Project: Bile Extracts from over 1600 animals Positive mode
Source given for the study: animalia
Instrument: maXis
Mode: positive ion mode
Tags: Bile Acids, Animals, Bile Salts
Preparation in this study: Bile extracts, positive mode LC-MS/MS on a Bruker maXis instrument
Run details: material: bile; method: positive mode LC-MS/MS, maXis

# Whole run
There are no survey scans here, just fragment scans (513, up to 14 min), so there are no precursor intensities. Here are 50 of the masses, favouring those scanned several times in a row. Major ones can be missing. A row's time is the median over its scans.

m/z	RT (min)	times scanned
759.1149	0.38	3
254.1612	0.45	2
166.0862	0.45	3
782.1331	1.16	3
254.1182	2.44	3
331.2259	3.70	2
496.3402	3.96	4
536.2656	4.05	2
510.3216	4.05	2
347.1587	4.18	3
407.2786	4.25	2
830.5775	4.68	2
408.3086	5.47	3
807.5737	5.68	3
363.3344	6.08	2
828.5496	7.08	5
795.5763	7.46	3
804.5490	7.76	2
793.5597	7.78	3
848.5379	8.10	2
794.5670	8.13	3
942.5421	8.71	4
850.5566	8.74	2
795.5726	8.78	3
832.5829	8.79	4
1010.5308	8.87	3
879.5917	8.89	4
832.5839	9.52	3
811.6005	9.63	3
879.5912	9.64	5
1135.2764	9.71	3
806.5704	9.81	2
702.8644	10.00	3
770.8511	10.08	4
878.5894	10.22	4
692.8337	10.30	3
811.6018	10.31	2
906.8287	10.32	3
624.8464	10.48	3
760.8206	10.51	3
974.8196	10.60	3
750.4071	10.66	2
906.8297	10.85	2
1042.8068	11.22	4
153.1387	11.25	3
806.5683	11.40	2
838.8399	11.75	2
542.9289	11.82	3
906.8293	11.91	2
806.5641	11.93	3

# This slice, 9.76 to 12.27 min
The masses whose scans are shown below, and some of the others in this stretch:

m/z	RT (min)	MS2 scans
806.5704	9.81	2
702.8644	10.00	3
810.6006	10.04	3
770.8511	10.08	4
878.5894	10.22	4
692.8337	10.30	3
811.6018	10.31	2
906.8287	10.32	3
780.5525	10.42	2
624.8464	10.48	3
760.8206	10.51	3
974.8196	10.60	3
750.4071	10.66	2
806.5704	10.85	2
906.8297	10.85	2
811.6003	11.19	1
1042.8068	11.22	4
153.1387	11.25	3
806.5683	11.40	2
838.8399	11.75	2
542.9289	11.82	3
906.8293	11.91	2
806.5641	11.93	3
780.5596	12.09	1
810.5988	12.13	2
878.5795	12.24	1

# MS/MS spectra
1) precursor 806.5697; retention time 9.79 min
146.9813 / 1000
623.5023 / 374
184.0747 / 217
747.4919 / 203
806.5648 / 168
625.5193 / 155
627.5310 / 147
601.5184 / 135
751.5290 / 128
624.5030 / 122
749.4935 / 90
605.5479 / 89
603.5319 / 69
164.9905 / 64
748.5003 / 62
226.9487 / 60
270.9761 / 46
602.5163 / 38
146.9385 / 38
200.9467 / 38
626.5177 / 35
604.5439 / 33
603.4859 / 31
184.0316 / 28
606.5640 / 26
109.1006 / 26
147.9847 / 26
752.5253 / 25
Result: Ion formula probably C46H81NO8P+. Likely class: Glycerophospholipids.
Peaks: 601.5184 = C39H69O4+ | 603.5319 = C39H71O4+ | 605.5479 = C39H73O4+ | 747.4919 = C43H72O8P+ | 751.5290 = C43H76O8P+ | 806.5648 = precursor

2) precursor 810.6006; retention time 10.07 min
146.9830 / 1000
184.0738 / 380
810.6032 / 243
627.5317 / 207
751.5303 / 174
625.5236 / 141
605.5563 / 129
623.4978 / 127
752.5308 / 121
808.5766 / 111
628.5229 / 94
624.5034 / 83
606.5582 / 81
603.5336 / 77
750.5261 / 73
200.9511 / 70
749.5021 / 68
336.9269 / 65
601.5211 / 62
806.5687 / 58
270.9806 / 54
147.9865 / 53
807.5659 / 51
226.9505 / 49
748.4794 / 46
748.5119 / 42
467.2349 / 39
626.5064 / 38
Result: Lipid PC 38:4 (C46H84NO8P, [M+H]+); chains and positions are not fixed.
Peaks: 146.9830 = C4H4O4P+ | 601.5211 = C39H69O4+ | 603.5336 = C39H71O4+ | 605.5563 = C36H78O4P+ | 623.4978 = C34H72O7P+ | 627.5317 = C41H71O4+ | 751.5303 = C43H76O8P+ | 810.6032 = precursor

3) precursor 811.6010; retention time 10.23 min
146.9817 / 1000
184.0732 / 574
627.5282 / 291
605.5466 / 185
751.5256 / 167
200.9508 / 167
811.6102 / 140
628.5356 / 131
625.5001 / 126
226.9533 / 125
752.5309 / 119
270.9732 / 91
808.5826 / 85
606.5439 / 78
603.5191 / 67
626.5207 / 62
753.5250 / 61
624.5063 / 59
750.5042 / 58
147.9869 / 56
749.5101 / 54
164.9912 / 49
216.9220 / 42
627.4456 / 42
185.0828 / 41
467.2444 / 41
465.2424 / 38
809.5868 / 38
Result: Ion formula probably C46H85NO8P+. The selected precursor is its M+1 isotope peak.

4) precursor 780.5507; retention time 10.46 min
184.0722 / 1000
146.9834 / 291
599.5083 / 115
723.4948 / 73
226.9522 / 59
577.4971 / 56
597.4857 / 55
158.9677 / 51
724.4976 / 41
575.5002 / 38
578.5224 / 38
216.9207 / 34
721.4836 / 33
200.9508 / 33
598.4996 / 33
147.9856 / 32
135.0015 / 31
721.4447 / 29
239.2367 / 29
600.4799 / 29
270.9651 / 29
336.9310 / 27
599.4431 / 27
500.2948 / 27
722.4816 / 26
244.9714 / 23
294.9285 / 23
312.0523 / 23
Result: Lipid PC 36:5 (C44H78NO8P, [M+H]+); chains and positions are not fixed.
Peaks: 146.9834 = C4H4O4P+ | 158.9677 = CH4O7P+ | 184.0722 = C5H15NO4P+ | 723.4948 = C41H72O8P+

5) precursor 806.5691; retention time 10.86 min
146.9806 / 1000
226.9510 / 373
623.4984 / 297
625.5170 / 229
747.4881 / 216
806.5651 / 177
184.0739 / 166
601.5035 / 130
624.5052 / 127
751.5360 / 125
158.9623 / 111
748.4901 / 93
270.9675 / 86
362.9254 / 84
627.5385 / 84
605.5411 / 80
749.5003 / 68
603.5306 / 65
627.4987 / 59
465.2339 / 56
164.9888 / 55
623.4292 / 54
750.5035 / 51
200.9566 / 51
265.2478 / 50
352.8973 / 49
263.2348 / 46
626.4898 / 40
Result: Ion formula probably C46H81NO8P+. This scan alone may not settle the call.

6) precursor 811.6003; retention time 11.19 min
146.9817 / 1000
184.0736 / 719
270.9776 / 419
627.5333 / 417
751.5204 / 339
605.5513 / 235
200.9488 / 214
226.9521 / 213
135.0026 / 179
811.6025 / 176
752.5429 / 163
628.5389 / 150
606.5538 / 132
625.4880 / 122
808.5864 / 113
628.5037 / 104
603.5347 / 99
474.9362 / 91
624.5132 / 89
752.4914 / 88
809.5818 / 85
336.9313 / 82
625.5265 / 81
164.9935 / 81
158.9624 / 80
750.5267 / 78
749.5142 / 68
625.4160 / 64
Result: Ion formula probably C46H85NO8P+. The selected precursor is its M+1 isotope peak.

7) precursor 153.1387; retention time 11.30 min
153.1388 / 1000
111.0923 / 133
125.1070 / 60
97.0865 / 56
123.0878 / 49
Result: Composition C9H17N2+; not identified further.
Peaks: 111.0923 = C6H11N2+ | 125.1070 = C7H13N2+ | 153.1388 = precursor

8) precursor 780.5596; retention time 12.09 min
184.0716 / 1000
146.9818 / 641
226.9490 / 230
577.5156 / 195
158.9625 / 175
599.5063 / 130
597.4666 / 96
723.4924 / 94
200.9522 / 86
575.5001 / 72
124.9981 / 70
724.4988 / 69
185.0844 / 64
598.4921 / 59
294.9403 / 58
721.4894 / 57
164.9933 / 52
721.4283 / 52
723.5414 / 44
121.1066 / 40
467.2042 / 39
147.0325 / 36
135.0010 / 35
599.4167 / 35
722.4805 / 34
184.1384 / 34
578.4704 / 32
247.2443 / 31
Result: C44H79NO8P+; most likely C44H78NO8P as [M+H]+. No structure assigned. This scan alone may not settle the call.
Peaks: 124.9981 = C2H6O4P+ | 164.9933 = C4H6O5P+ | 184.0716 = C5H15NO4P+ | 575.5001 = C37H67O4+ | 577.5156 = C37H69O4+ | 599.5063 = C39H67O4+ | 723.4924 = C41H72O8P+

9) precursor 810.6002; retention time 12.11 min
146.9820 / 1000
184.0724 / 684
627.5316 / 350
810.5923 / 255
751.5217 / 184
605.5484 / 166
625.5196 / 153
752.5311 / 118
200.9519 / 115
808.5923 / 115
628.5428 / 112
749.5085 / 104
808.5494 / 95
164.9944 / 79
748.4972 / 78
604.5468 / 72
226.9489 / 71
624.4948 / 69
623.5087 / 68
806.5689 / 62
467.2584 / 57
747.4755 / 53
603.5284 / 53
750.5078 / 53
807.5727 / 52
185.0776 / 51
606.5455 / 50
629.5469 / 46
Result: Composition C44H86NNaO8P+; not identified further. Likely class: Glycerophospholipids.
Peaks: 146.9820 = C2H5NaO4P+ | 624.4948 = C33H71NO7P+ | 751.5217 = C41H77NaO8P+ | 810.5923 = precursor

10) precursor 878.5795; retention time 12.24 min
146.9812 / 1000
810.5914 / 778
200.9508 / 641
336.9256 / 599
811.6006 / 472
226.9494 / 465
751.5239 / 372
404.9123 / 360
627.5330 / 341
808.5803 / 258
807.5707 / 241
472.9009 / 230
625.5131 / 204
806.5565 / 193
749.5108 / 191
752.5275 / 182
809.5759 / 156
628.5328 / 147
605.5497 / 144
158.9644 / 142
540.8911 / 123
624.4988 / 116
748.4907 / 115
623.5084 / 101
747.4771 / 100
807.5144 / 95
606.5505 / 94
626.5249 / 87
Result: Ion formula probably C47H86NNaO10P+. Another ion of the same compound would help confirm this.
Peaks: 146.9812 = C2H5NaO4P+ | 807.5144 = C43H77NaO10P+

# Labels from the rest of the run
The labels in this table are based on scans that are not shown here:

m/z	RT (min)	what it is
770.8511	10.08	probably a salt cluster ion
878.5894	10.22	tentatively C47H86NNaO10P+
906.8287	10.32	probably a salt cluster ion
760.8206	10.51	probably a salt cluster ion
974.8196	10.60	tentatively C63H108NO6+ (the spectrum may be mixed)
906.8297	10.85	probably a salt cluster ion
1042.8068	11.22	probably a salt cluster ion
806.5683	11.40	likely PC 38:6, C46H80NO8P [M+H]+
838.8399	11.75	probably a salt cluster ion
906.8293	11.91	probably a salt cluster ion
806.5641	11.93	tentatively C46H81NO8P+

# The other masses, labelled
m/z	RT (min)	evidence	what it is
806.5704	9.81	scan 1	tentatively C46H81NO8P+
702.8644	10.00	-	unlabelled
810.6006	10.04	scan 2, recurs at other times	PC 38:4, C46H84NO8P [M+H]+ (perhaps background, or a peak's tail)
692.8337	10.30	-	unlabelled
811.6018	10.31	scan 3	perhaps an isotope peak of C46H85NO8P+
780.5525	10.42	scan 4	PC 36:5, C44H78NO8P [M+H]+
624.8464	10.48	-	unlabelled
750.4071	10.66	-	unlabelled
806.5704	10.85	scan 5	tentatively C46H81NO8P+
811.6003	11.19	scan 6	perhaps an isotope peak of C46H85NO8P+
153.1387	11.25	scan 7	C9H17N2+
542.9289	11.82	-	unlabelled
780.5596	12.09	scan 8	probably C44H78NO8P [M+H]+
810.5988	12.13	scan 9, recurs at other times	C44H86NNaO8P+ (perhaps background, or a peak's tail)
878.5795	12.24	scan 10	tentatively C47H86NNaO10P+